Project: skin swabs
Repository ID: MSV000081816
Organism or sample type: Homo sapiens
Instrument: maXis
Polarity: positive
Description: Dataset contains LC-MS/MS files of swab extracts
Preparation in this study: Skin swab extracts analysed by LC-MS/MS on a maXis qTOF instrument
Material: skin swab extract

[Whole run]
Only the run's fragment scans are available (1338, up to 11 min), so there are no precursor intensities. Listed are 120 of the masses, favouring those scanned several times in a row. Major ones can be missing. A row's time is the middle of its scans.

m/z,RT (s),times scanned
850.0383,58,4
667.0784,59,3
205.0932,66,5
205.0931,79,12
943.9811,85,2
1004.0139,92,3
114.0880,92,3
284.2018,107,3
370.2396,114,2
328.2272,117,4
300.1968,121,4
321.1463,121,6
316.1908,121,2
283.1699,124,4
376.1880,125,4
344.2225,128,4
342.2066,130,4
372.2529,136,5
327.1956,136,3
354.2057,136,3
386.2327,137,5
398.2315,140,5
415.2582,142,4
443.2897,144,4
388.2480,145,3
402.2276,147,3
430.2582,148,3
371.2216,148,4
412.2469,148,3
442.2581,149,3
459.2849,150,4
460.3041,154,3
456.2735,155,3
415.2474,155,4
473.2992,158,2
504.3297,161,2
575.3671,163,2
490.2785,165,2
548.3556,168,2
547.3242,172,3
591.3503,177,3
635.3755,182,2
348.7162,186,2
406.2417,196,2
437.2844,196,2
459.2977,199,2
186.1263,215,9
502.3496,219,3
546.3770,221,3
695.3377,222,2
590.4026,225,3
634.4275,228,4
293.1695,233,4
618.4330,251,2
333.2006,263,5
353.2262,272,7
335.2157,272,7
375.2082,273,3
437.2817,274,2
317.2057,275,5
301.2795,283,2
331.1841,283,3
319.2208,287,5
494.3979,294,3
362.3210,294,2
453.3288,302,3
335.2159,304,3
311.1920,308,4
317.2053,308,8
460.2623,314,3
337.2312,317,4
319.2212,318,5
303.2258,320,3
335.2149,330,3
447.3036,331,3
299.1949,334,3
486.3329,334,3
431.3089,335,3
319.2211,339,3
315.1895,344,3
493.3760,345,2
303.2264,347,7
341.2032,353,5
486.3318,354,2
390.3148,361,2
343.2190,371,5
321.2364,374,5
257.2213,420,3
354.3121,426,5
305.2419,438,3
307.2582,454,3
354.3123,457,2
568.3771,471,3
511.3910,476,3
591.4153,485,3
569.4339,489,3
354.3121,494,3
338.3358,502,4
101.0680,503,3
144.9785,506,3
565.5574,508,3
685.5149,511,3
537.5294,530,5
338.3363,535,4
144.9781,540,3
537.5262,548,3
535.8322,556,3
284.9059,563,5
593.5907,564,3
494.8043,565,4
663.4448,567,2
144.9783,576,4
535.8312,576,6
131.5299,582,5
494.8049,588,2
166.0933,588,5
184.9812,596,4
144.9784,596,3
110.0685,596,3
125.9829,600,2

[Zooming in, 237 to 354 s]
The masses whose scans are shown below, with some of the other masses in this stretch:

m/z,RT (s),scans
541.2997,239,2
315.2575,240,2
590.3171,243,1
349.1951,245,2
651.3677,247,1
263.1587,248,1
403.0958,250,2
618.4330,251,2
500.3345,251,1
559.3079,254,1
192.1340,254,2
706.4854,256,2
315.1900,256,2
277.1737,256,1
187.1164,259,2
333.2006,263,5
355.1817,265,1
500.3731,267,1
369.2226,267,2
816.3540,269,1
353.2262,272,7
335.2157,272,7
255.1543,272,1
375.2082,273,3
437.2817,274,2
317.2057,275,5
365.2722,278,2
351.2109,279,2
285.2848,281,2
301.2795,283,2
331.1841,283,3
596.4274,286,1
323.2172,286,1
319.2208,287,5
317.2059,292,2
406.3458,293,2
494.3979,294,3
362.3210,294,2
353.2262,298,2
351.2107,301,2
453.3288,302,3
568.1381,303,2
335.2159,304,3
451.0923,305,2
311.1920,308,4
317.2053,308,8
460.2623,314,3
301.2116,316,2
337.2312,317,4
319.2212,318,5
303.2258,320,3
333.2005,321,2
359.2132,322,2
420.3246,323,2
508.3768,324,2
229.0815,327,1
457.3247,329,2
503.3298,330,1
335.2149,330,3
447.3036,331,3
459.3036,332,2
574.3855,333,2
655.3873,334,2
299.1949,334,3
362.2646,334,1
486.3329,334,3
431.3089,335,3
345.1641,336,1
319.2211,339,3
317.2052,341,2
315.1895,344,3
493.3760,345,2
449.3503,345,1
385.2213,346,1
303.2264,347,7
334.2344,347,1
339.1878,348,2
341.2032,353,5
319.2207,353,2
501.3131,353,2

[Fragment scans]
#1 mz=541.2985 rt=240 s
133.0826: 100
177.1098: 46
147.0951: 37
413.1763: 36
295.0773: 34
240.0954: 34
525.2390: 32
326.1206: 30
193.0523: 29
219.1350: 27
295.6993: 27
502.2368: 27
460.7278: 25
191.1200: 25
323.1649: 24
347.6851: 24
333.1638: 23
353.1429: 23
No confident match or formula.

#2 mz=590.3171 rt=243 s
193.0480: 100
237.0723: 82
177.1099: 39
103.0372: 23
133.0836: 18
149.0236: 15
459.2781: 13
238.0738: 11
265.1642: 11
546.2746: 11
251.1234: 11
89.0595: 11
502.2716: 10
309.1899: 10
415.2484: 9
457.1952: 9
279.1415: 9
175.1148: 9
Fragments with one fitting formula: 103.0372 C4H7O3+, 89.0595 C4H9O2+.

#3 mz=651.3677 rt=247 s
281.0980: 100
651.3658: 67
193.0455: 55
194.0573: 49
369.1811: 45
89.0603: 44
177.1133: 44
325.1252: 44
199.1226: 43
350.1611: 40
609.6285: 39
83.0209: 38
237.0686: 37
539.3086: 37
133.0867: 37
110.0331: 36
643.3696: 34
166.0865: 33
Fragments with one fitting formula: 110.0331 C4H4N3O+, 89.0603 C4H9O2+. Often a marker: 89.0603 (polyethylene glycol unit); isomers are possible.

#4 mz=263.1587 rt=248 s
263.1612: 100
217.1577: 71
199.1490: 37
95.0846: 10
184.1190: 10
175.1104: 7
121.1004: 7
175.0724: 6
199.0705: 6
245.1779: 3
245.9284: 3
Peaks explained: 217.1577 C13H22NaO+, 175.0724 C9H12NaO2+. Tentative composition C14H24NaO3+.

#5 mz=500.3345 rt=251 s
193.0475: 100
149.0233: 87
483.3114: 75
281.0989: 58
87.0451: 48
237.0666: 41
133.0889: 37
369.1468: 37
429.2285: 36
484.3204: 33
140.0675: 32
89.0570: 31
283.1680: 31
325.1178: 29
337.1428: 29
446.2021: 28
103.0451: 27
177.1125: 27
Precursor loses NH3 to 483.3114. Fragments with one fitting formula: 87.0451 C4H7O2+.

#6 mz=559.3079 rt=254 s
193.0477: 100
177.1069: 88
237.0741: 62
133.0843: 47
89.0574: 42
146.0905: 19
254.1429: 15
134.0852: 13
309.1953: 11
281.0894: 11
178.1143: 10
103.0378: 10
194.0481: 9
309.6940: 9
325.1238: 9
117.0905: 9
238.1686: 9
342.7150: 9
Fragments with one fitting formula: 146.0905 C5H12N3O2+, 103.0378 C4H7O3+.

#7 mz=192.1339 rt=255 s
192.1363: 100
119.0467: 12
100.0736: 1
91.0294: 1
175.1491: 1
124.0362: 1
Tentative formulas, best first: C7H18N3O3+ 0.35.

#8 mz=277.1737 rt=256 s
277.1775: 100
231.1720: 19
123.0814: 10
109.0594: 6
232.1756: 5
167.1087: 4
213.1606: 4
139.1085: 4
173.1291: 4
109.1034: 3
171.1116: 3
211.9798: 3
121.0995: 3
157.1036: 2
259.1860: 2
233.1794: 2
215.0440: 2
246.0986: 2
Tentative formulas, best first: C12H25N2O5+ 0.39.

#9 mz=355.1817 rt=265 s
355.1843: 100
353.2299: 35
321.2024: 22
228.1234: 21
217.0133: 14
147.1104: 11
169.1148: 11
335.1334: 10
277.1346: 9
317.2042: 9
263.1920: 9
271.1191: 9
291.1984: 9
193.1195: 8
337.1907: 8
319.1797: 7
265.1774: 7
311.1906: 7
Precursor loses CO2 to 311.1906, C6H6 to 277.1346.

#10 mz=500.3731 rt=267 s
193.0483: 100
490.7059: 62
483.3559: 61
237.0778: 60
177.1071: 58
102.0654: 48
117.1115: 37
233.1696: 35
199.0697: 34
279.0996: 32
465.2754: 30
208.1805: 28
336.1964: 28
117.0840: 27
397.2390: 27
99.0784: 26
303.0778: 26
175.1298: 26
Fragments with one fitting formula: 117.1115 C4H13N4+.

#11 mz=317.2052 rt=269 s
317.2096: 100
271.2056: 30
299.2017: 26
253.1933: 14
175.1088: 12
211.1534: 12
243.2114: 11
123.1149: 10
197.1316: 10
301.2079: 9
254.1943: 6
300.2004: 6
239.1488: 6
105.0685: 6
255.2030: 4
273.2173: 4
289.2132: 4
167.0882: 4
Tentative composition C15H29N2O5+. The call may need more than this one scan.

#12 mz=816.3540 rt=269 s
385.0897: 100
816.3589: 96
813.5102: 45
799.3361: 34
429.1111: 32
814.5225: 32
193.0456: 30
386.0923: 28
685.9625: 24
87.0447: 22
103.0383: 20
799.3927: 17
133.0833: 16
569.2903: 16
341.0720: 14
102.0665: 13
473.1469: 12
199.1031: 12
Fragments with one fitting formula: 103.0383 C4H7O3+, 87.0447 C4H7O2+.

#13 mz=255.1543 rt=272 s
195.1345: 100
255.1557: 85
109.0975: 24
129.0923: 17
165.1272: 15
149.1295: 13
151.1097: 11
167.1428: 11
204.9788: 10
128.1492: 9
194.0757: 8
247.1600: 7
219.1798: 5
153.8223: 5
Fragment formulas: 195.1345 C10H20NaO2+, 167.1428 C11H19O+, 165.1272 C11H17O+, 129.0923 C7H13O2+. Tentative composition C12H24NaO4+.

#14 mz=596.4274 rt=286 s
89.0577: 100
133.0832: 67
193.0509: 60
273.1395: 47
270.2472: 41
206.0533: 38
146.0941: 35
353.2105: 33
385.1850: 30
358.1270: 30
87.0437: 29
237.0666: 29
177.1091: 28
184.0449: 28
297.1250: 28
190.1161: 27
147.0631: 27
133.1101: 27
Fragments with one fitting formula: 89.0577 C4H9O2+, 87.0437 C4H7O2+. Often a marker: 89.0577 (polyethylene glycol unit); isomers are possible.

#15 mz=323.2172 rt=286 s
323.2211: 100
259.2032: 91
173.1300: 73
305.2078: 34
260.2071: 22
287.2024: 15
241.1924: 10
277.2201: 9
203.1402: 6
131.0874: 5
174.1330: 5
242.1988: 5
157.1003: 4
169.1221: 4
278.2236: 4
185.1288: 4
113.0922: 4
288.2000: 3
Composition C19H31O4+; not identified further. A better scan would help confirm this.

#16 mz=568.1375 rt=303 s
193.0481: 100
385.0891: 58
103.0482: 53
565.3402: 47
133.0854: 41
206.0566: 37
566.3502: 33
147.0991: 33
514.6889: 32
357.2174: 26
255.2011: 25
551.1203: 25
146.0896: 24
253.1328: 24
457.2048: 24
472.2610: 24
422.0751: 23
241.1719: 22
Precursor loses C6H10O4 to 422.0751. Fragments with one fitting formula: 103.0482 C3H7N2O2+.

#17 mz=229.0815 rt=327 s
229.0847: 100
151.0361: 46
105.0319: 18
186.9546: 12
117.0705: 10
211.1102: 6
Tentative formulas, best first: C9H13N2O5+ 0.62. The first would be C9H12N2O5 as [M+H]+. Under C9H13N2O5+: assigned product ions: 151.0361 C3H7N2O5+, 105.0319 C7H5O+. Precursor loses C6H6 to 151.0361.

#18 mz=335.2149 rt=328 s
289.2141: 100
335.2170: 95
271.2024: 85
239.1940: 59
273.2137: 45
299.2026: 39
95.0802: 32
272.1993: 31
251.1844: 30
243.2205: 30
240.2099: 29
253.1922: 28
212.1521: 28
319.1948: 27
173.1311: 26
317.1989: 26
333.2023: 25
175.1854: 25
Tentative composition C20H29O4+. What was isolated is the M+2 isotope of that ion.

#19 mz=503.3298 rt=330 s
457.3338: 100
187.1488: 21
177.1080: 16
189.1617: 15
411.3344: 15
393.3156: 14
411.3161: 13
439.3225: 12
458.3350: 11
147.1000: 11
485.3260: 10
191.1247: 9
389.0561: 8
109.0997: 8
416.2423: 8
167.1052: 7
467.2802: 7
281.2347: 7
Composition C30H47O6+; not identified further. A better scan would help confirm this.

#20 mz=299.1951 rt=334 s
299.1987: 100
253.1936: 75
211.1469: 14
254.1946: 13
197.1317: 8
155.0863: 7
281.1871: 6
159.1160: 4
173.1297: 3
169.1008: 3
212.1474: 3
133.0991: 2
Tentative formulas, best first: C15H27N2O4+ 0.70. The first would be C15H26N2O4 as [M+H]+.

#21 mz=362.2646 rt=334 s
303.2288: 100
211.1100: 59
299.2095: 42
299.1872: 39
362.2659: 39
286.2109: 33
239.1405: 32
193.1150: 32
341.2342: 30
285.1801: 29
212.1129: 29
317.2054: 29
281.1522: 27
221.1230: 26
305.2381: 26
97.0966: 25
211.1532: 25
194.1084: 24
Tentative composition C22H36NO3+. A better scan would help confirm this. Much of the strong signal is not assigned to this ion.

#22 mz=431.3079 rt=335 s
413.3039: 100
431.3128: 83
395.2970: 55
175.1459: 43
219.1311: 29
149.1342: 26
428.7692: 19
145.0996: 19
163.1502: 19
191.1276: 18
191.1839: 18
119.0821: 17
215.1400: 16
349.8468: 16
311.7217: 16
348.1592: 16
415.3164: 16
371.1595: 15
No annotation.

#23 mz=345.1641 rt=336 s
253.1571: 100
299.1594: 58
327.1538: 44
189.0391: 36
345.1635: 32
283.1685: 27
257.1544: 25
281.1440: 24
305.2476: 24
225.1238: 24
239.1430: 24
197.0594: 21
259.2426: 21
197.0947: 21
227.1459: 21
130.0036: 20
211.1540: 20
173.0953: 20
Precursor loses H2O to 327.1538, CH2O2 to 299.1594.

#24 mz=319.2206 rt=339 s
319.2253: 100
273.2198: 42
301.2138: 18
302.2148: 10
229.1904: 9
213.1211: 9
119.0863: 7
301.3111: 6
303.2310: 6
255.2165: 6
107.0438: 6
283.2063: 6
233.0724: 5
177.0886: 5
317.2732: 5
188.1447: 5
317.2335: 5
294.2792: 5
Tentative formulas, best first: C15H31N2O5+ 0.76. The first would be C15H30N2O5 as [M+H]+.

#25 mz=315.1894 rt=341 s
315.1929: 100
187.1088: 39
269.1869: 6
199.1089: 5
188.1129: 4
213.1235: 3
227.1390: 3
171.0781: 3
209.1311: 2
Tentative formulas, best first: C15H27N2O5+ 0.50. The first would be C15H26N2O5 as [M+H]+.

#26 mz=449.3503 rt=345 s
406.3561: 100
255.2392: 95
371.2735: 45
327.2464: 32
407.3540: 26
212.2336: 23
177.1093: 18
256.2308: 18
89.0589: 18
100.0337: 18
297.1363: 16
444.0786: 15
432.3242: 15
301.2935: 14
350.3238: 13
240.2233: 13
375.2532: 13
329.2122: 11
Precursor loses NH3 to 432.3242. Fragments with one fitting formula: 89.0589 C4H9O2+. Often a marker: 89.0589 (polyethylene glycol unit); isomers are possible.

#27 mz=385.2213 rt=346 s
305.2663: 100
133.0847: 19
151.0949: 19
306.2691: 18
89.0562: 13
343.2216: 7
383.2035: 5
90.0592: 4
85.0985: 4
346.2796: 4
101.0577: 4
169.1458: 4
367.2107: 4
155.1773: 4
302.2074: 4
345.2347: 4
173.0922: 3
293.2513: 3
Ion C17H37O7S+, likely [M+H]+ of C17H36O7S; structure open. This ion alone may not settle the call.

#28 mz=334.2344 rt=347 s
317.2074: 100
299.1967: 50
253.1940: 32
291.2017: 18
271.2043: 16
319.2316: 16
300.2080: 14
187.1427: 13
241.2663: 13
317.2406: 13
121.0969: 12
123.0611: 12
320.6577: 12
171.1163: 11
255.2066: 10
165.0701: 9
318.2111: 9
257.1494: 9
Tentative composition C20H32NO3+. A better scan would help confirm this.

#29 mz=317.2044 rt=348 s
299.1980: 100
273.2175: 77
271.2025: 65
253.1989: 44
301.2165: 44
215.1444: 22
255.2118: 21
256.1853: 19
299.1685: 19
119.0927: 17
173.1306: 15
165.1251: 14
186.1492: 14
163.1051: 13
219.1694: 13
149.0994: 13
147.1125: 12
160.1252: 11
Tentative composition C20H27O3+. What was isolated is the M+2 isotope of that ion.

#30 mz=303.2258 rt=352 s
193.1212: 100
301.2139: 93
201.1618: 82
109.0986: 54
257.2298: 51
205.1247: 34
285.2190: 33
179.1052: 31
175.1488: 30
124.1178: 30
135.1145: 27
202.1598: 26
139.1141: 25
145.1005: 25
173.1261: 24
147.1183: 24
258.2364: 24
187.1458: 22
Tentative formulas, best first: C15H31N2O4+ 0.75. The first would be C15H30N2O4 as [M+H]+. Under C15H31N2O4+: assigned product ions: 201.1618 C10H21N2O2+, 193.1212 C12H17O2+.

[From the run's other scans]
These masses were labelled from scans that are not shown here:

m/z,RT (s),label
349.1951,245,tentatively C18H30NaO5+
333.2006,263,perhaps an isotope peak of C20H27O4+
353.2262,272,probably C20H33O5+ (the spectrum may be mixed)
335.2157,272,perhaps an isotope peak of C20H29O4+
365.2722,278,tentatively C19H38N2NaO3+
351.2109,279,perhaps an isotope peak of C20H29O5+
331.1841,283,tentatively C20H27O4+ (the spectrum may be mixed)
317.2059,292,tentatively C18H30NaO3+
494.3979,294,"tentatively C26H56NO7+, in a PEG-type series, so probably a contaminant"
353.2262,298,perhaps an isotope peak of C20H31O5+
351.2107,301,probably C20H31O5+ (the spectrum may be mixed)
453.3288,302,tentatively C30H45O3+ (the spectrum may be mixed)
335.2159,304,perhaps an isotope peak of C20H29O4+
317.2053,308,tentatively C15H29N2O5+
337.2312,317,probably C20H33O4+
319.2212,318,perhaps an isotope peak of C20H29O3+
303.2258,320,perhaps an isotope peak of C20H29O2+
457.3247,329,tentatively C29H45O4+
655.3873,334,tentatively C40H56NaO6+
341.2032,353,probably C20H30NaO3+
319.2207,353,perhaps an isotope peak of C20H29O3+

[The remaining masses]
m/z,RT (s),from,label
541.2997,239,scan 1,unlabelled
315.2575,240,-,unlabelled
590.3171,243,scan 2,unlabelled
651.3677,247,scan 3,unlabelled
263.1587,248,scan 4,tentatively C14H24NaO3+
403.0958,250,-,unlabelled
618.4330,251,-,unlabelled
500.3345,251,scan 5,unlabelled
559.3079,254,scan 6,unlabelled
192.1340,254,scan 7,unlabelled
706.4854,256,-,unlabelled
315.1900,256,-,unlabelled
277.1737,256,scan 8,unlabelled
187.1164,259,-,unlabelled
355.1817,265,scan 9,unlabelled
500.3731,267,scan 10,unlabelled
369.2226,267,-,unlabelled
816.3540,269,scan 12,unlabelled
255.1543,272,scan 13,tentatively C12H24NaO4+
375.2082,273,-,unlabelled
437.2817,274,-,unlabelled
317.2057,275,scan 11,tentatively C15H29N2O5+
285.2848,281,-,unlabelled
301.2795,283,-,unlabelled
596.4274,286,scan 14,unlabelled
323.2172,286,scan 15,probably C19H31O4+
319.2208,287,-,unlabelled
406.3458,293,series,"probably a PEG-type polymer or detergent, one of a series with steps of C2H4O"
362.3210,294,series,"probably a PEG-type polymer or detergent, one of a series with steps of C2H4O"
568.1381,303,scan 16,unlabelled
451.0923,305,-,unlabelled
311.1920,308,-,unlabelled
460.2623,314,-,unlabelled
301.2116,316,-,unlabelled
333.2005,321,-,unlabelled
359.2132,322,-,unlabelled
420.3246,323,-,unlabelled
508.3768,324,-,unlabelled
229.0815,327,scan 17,unlabelled
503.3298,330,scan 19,probably C30H47O6+
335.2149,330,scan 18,perhaps an isotope peak of C20H29O4+
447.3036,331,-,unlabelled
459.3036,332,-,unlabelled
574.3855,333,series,"probably a PEG-type polymer or detergent, one of a series with steps of C2H4O"
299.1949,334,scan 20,unlabelled
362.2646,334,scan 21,tentatively C22H36NO3+ (the spectrum may be mixed)
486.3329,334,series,"probably a PEG-type polymer or detergent, one of a series with steps of C2H4O"
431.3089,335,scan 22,unlabelled
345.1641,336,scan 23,unlabelled
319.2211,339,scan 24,unlabelled
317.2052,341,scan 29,perhaps an isotope peak of C20H27O3+
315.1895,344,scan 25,unlabelled
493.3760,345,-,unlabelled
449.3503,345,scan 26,unlabelled
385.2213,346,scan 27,"probably C17H36O7S [M+H]+, in a PEG-type series, so probably a contaminant"
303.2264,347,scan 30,unlabelled
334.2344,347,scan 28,tentatively C20H32NO3+
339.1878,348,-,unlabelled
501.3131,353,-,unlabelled